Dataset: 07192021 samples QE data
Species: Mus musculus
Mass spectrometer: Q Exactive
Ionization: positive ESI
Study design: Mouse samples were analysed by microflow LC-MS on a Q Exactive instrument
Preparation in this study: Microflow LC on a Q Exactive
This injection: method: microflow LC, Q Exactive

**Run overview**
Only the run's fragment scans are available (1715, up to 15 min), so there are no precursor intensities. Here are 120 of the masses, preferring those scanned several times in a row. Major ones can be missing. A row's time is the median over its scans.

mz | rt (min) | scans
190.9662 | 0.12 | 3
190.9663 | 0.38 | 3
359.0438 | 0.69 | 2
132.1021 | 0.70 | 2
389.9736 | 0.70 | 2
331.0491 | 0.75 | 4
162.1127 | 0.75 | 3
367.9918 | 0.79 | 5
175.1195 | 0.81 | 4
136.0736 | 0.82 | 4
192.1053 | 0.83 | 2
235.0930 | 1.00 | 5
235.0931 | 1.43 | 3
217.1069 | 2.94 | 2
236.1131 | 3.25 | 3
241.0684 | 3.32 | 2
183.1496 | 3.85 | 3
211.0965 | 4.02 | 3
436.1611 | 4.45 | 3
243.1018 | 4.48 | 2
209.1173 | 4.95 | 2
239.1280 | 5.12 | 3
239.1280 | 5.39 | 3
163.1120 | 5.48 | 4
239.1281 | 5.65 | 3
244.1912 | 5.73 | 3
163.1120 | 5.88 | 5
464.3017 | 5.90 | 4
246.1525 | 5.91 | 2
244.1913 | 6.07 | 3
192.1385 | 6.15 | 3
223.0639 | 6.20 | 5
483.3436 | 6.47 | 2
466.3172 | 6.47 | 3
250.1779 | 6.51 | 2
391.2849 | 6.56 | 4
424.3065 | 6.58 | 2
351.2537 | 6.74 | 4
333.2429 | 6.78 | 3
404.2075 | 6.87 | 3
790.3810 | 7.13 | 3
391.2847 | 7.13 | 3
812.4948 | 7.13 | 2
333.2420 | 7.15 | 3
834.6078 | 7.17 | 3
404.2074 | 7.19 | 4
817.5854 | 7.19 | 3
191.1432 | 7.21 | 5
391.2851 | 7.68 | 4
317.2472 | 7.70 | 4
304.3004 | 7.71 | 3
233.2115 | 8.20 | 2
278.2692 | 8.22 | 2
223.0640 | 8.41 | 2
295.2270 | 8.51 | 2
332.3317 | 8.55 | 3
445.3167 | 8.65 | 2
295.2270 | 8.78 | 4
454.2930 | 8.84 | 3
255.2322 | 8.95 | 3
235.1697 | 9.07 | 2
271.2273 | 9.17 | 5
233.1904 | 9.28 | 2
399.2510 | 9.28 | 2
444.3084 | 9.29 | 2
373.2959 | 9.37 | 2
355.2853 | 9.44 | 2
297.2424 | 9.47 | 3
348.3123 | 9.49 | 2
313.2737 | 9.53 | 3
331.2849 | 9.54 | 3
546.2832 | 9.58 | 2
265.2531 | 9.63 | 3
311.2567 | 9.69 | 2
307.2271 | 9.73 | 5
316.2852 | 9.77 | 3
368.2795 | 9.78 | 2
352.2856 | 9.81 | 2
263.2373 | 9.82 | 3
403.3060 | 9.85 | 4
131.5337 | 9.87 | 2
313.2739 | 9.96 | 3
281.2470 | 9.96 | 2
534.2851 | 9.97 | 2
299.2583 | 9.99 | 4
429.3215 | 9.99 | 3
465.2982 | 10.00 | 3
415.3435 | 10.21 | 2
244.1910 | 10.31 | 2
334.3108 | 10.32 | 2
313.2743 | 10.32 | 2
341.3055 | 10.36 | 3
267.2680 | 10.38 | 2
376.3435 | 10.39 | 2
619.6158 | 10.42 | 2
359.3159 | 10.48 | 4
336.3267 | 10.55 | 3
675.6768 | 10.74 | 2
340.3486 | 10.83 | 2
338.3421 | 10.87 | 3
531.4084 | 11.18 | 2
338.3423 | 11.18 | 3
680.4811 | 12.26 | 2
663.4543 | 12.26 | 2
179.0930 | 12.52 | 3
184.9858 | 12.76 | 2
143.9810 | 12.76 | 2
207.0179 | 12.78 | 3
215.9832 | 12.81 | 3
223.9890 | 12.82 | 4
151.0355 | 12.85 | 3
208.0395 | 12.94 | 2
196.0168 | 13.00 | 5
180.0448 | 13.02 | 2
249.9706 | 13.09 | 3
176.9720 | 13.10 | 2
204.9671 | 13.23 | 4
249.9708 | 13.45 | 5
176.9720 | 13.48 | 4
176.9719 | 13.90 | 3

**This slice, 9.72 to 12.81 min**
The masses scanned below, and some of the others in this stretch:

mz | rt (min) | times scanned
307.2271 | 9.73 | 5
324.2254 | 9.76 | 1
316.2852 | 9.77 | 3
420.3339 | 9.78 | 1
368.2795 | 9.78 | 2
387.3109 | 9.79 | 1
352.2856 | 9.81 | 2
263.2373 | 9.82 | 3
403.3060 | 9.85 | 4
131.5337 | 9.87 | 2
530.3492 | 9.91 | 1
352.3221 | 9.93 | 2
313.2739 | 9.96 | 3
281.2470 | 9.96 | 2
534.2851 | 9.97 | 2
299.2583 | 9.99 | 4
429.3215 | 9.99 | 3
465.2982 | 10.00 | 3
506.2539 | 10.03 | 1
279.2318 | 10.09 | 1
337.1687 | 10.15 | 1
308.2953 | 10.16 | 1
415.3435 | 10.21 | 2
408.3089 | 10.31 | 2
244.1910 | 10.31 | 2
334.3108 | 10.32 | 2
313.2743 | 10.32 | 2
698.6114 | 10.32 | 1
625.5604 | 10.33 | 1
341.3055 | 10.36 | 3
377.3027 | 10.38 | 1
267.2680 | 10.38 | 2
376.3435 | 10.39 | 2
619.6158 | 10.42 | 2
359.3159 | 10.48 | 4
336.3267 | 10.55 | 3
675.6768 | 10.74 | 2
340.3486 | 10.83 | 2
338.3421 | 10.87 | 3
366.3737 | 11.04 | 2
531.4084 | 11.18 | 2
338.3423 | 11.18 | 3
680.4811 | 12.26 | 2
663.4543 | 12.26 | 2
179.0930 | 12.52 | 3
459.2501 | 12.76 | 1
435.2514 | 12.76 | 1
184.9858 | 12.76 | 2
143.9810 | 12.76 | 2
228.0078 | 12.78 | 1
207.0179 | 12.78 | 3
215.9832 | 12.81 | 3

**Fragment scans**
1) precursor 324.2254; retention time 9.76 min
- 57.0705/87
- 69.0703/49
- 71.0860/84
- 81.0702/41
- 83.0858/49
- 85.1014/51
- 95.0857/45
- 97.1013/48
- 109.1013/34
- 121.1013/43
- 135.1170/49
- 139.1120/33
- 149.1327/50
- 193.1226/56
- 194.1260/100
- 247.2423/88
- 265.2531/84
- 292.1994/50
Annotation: Mass differences fit CH4O to 292.1994. By mass alone: 139.1120 C9H15O+, 121.1013 C9H13+, 109.1013 C8H13+, 97.1013 C7H13+, 95.0857 C7H11+, 85.1014 C6H13+, 83.0858 C6H11+, 81.0702 C6H9+, 71.0860 C5H11+, 69.0703 C5H9+, 57.0705 C4H9+. No confident formula. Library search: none.

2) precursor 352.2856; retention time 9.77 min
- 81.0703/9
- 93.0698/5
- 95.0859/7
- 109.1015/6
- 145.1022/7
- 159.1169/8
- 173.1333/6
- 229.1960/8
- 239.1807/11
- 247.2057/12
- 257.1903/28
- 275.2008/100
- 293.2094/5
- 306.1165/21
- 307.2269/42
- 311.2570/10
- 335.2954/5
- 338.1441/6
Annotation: Mass differences fit C2H7N to 307.2269. Formula candidates: C21H38NO3+, score 0.61. Top candidate: [M+H]+ of C21H37NO3. Assuming C21H38NO3+: assigned ions: 307.2269 C19H31O3+, 275.2008 C18H27O2+, 257.1903 C18H25O+, 247.2057 C17H27O+, 239.1807 C18H23+, 173.1333 C13H17+, 159.1169 C12H15+, 145.1022 C11H13+, 109.1015 C8H13+, 95.0859 C7H11+, 93.0698 C7H9+, 81.0703 C6H9+. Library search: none.

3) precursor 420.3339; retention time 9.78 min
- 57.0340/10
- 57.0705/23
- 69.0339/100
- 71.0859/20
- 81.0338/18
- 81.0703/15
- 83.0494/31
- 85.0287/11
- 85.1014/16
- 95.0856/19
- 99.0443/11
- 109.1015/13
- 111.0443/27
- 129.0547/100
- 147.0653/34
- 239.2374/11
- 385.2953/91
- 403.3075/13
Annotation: Tentatively Span 40, CCCCCCCCCCCCCCCC(=O)OCC(O)C1OCC(O)C1O or a related isomer (C22H42O6, [M+NH4]+). Estimated probability 0.50.
Assigned peaks:
385.2953: C22H41O5+ (loss of H2O + NH3)
239.2374: C16H31O+
147.0653: C6H11O4+
129.0547: C6H9O3+
111.0443: C6H7O2+
109.1015: C8H13+
99.0443: C5H7O2+
95.0856: C7H11+
85.1014: C6H13+
85.0287: C4H5O2+
83.0494: C5H7O+
81.0703: C6H9+
81.0338: C5H5O+
71.0859: C5H11+
69.0339: C4H5O+
57.0705: C4H9+
57.0340: C3H5O+

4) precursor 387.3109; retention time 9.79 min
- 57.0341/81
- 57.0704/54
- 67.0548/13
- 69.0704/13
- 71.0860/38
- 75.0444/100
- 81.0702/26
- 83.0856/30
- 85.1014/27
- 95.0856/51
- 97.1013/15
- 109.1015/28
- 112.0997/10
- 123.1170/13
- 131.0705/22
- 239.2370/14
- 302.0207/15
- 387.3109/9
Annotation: Ion C22H43O5+, likely [M+H]+ of C22H42O5; structure open. Estimated probability 0.84.
Assigned peaks:
387.3109: precursor
239.2370: C16H31O+
131.0705: C6H11O3+
123.1170: C9H15+
109.1015: C8H13+
97.1013: C7H13+
95.0856: C7H11+
85.1014: C6H13+
83.0856: C6H11+
81.0702: C6H9+
75.0444: C3H7O2+
71.0860: C5H11+
69.0704: C5H9+
67.0548: C5H7+
57.0704: C4H9+
57.0341: C3H5O+

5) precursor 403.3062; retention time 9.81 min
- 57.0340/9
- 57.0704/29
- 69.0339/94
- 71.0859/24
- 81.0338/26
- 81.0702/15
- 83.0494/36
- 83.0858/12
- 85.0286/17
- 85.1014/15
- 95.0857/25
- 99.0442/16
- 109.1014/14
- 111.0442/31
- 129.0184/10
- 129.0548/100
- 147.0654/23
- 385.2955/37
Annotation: Elutes with scan 3, and the two masses fit one molecule, C22H42O6, as [M+NH4]+ there and [M+H]+ here. Tentatively Span 40, CCCCCCCCCCCCCCCC(=O)OCC(O)C1OCC(O)C1O or a related isomer (C22H42O6, [M+H]+). Estimated probability 0.66.
Assigned peaks:
385.2955: C22H41O5+ (loss of H2O)
147.0654: C6H11O4+
129.0548: C6H9O3+
129.0184: C5H5O4+
111.0442: C6H7O2+
109.1014: C8H13+
99.0442: C5H7O2+
95.0857: C7H11+
85.1014: C6H13+
85.0286: C4H5O2+
83.0858: C6H11+
83.0494: C5H7O+
81.0702: C6H9+
81.0338: C5H5O+
71.0859: C5H11+
69.0339: C4H5O+
57.0704: C4H9+
57.0340: C3H5O+

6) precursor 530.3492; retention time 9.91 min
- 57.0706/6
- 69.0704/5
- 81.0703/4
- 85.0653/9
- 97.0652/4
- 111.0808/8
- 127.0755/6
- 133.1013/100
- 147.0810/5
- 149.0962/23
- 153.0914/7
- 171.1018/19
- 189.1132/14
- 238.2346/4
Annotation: Ion C31H48NO6+, likely [M+NH4]+ of C31H44O6; structure open. Estimated probability 0.89.
Assigned peaks:
189.1132: C9H17O4+
171.1018: C9H15O3+
153.0914: C9H13O2+
149.0962: C10H13O+
147.0810: C10H11O+
133.1013: C10H13+
127.0755: C7H11O2+
111.0808: C7H11O+
97.0652: C6H9O+
85.0653: C5H9O+
81.0703: C6H9+
69.0704: C5H9+
57.0706: C4H9+

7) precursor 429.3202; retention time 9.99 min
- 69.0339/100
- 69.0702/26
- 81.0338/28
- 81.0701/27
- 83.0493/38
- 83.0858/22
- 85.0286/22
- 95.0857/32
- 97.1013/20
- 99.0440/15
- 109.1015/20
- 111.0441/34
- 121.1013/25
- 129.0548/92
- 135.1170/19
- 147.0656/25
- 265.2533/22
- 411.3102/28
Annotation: Tentatively Sorbitan monooleate, CCCCCCCCC=CCCCCCCCC(=O)OCC(O)C1OCC(O)C1O or a related isomer (C24H44O6, [M+H]+). Estimated probability 0.65.
Assigned peaks:
411.3102: C24H43O5+ (loss of H2O)
265.2533: C18H33O+
147.0656: C6H11O4+
135.1170: C10H15+
129.0548: C6H9O3+
121.1013: C9H13+
111.0441: C6H7O2+
109.1015: C8H13+
99.0440: C5H7O2+
97.1013: C7H13+
95.0857: C7H11+
85.0286: C4H5O2+
83.0858: C6H11+
83.0493: C5H7O+
81.0701: C6H9+
81.0338: C5H5O+
69.0702: C5H9+
69.0339: C4H5O+

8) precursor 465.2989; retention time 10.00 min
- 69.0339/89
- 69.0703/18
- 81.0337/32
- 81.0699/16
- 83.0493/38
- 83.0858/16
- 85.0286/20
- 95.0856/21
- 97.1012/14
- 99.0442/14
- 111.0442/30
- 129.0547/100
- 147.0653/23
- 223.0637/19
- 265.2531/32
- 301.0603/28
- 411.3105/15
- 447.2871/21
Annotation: Formula candidates: C23H46O7P+, score 0.82. Top candidate: [M+H]+ of C23H45O7P. Assuming C23H46O7P+: fragments: 447.2871 C23H44O6P+, 265.2531 C18H33O+, 147.0653 C6H11O4+, 129.0547 C6H9O3+, 111.0442 C6H7O2+, 99.0442 C5H7O2+, 97.1012 C7H13+, 95.0856 C7H11+, 85.0286 C4H5O2+, 83.0858 C6H11+, 83.0493 C5H7O+, 81.0699 C6H9+, 81.0337 C5H5O+, 69.0703 C5H9+, 69.0339 C4H5O+. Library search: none.

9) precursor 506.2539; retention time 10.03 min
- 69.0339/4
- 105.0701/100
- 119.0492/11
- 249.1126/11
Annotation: Ion formula probably C30H36NO6+. Estimated probability 0.54.
Assigned peaks:
249.1126: C14H17O4+
119.0492: C8H7O+
105.0701: C8H9+
69.0339: C4H5O+

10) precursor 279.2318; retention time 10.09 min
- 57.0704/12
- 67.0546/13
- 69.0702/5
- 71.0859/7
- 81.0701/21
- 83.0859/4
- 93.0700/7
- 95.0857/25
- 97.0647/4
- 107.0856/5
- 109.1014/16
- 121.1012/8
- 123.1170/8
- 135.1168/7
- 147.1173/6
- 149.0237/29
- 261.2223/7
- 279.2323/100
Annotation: The ion is C18H31O2+. Estimated probability 1.00. Class: Fatty Acyls.
Assigned peaks:
279.2323: precursor
261.2223: C18H29O+ (loss of H2O)
147.1173: C11H15+
135.1168: C10H15+
123.1170: C9H15+
121.1012: C9H13+
109.1014: C8H13+
107.0856: C8H11+
97.0647: C6H9O+
95.0857: C7H11+
93.0700: C7H9+
83.0859: C6H11+
81.0701: C6H9+
71.0859: C5H11+
69.0702: C5H9+
67.0546: C5H7+
57.0704: C4H9+

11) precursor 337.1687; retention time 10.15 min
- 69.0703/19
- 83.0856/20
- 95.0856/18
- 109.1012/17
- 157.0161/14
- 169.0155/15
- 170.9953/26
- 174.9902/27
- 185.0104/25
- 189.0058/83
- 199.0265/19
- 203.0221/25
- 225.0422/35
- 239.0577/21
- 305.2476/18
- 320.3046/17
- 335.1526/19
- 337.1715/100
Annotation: Likely metal adduct ion. This scan alone may not settle the call. Estimated probability 0.72.

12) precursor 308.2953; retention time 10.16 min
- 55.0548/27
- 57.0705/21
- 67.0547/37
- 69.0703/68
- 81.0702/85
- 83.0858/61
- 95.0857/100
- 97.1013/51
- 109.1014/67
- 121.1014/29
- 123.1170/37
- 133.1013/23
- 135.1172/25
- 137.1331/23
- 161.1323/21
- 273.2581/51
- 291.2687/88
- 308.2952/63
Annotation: Ion C20H38NO+, likely [M+H]+ of C20H37NO; structure open. Estimated probability 0.88.
Assigned peaks:
308.2952: precursor
291.2687: C20H35O+ (loss of NH3)
273.2581: C20H33+ (loss of H2O + NH3)
161.1323: C12H17+
137.1331: C10H17+
135.1172: C10H15+
133.1013: C10H13+
123.1170: C9H15+
121.1014: C9H13+
109.1014: C8H13+
97.1013: C7H13+
95.0857: C7H11+
83.0858: C6H11+
81.0702: C6H9+
69.0703: C5H9+
67.0547: C5H7+
57.0705: C4H9+
55.0548: C4H7+

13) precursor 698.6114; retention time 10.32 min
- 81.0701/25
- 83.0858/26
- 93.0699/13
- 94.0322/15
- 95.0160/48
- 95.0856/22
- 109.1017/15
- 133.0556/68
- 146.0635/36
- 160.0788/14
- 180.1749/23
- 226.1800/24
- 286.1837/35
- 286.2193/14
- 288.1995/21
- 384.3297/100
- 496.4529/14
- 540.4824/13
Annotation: By mass alone: 109.1017 C8H13+, 95.0856 C7H11+, 93.0699 C7H9+, 83.0858 C6H11+, 81.0701 C6H9+. No confident formula. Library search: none.

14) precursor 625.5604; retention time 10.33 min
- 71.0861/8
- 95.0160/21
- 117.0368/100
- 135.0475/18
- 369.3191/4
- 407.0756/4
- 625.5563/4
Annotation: By mass alone: 71.0861 C5H11+. Formula candidates: C39H77O3S+, score 0.31. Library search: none.

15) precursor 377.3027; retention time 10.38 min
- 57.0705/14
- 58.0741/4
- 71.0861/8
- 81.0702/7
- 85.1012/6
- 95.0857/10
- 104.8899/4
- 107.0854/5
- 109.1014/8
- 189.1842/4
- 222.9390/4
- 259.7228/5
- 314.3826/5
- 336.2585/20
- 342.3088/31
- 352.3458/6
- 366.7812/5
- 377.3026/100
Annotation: The ion is C22H42NaO3+. This ion alone may not settle the call.

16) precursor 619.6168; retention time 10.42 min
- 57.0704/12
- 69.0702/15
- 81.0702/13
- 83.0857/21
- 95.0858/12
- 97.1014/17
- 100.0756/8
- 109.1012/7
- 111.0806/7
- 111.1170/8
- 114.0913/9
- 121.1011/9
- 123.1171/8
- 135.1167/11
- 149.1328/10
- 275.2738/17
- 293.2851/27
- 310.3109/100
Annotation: Ion formula probably C40H79N2O2+. Estimated probability 0.80. Class: Fatty Acyls.
Assigned peaks:
310.3109: C20H40NO+
293.2851: C20H37O+
275.2738: C20H35+
149.1328: C11H17+
135.1167: C10H15+
123.1171: C9H15+
121.1011: C9H13+
114.0913: C6H12NO+
111.1170: C8H15+
111.0806: C7H11O+
109.1012: C8H13+
100.0756: C5H10NO+
97.1014: C7H13+
95.0858: C7H11+
83.0857: C6H11+
81.0702: C6H9+
69.0702: C5H9+
57.0704: C4H9+

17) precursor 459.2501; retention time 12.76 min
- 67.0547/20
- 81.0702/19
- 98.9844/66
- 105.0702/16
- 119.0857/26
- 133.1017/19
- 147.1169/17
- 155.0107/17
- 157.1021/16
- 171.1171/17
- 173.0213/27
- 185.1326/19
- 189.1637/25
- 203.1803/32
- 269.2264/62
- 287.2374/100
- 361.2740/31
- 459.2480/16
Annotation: Tentatively the lipid LPA 20:4 (C23H39O7P, [M+H]+). Estimated probability 0.65.
Assigned peaks:
459.2480: precursor
361.2740: C23H37O3+ (loss of H3PO4)
287.2374: C20H31O+
269.2264: C20H29+
203.1803: C15H23+
189.1637: C14H21+
185.1326: C14H17+
173.0213: C3H10O6P+
171.1171: C13H15+
157.1021: C12H13+
155.0107: C3H8O5P+
147.1169: C11H15+
133.1017: C10H13+
119.0857: C9H11+
105.0702: C8H9+
98.9844: H4O4P+
81.0702: C6H9+
67.0547: C5H7+

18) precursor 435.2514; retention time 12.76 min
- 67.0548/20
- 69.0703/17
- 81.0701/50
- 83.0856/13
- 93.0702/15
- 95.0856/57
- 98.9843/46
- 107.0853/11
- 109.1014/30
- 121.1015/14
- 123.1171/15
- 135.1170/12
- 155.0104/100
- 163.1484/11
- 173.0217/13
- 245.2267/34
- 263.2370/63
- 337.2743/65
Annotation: Tentatively the lipid LPA 18:2 (C21H39O7P, [M+H]+). Estimated probability 0.51.
Assigned peaks:
337.2743: C21H37O3+ (loss of H3PO4)
263.2370: C18H31O+
245.2267: C18H29+
173.0217: C3H10O6P+
163.1484: C12H19+
155.0104: C3H8O5P+
135.1170: C10H15+
123.1171: C9H15+
121.1015: C9H13+
109.1014: C8H13+
107.0853: C8H11+
98.9843: H4O4P+
95.0856: C7H11+
93.0702: C7H9+
83.0856: C6H11+
81.0701: C6H9+
69.0703: C5H9+
67.0548: C5H7+

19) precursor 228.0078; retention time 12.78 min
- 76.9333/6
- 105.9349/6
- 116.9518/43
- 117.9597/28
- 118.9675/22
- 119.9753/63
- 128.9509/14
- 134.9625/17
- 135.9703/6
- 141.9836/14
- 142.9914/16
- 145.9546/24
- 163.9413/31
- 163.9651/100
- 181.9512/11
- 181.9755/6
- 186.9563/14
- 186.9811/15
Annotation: Likely inorganic or metal-containing ion. Estimated probability 0.80.

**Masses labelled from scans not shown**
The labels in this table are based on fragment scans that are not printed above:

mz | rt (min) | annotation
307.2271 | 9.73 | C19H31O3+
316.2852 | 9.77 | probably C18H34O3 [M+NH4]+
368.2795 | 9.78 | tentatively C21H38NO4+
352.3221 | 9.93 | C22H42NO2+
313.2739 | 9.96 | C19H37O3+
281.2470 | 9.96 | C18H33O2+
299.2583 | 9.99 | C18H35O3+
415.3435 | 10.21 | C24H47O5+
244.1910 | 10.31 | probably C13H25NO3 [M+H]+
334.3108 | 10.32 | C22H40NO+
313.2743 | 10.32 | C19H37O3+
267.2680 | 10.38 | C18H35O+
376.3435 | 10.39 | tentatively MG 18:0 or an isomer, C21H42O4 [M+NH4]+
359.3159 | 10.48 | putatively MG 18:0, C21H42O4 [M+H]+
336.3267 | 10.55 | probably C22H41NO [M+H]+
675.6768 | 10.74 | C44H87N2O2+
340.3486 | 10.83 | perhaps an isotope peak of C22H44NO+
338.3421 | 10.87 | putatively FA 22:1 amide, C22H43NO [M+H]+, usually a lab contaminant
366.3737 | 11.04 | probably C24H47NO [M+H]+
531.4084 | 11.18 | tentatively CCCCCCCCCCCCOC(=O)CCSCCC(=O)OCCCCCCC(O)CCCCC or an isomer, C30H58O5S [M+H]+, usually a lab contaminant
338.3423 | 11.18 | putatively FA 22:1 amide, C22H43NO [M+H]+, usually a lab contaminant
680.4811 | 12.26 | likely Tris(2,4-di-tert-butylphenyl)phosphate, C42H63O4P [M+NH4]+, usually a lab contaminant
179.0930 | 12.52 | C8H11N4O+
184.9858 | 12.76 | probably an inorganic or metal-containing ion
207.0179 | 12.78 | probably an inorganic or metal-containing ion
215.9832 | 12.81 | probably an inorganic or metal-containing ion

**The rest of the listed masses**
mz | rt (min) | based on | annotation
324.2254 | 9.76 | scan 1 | unlabelled
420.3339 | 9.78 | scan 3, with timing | probably [M+NH4]+ of the molecule that gives 403.3060 (tentatively Span 40 or an isomer), usually a lab contaminant
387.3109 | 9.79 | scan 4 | probably C22H42O5 [M+H]+
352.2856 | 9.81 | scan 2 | unlabelled
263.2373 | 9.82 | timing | probably [M+H-2H2O]+ of the molecule that gives 316.2852 (C18H34O3)
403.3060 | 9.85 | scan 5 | tentatively Span 40 or an isomer, C22H42O6 [M+H]+, usually a lab contaminant
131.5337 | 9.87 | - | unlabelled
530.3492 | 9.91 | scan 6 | probably C31H44O6 [M+NH4]+
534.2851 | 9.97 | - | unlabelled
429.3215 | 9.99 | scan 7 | tentatively Sorbitan monooleate or an isomer, C24H44O6 [M+H]+, usually a lab contaminant
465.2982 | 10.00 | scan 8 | unlabelled
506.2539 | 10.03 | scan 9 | tentatively C30H36NO6+
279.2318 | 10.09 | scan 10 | C18H31O2+
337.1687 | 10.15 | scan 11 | probably a metal adduct ion
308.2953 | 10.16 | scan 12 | probably C20H37NO [M+H]+
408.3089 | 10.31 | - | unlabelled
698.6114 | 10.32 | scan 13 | unlabelled
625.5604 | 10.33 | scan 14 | unlabelled
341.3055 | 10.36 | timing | probably [M+H-H2O]+ of the molecule that gives 376.3435 (tentatively MG 18:0 or an isomer)
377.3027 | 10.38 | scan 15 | probably C22H42NaO3+
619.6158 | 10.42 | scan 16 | tentatively C40H79N2O2+
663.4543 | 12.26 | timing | probably [M+H]+ of the molecule that gives 680.4811 (likely Tris(2,4-di-tert-butylphenyl)phosphate), usually a lab contaminant
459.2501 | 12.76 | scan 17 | tentatively LPA 20:4, C23H39O7P [M+H]+
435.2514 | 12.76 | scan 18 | tentatively LPA 18:2, C21H39O7P [M+H]+
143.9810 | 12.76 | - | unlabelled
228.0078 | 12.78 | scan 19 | probably an inorganic or metal-containing ion

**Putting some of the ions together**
- At 9.77 min, 2 masses probably come from one molecule, C18H34O3: 316.2852 [M+NH4]+ and 263.2373 [M+H-2H2O]+.
- At 9.85 min, 2 masses probably come from one molecule, tentatively Span 40 or an isomer (C22H42O6), usually a lab contaminant: 403.3060 [M+H]+ and 420.3339 [M+NH4]+.
- At 10.39 min, 2 masses probably come from one molecule, tentatively MG 18:0 or an isomer (C21H42O4): 376.3435 [M+NH4]+ and 341.3055 [M+H-H2O]+.
- At 12.26 min, 2 masses probably come from one molecule, likely Tris(2,4-di-tert-butylphenyl)phosphate (C42H63O4P), usually a lab contaminant: 680.4811 [M+NH4]+ and 663.4543 [M+H]+.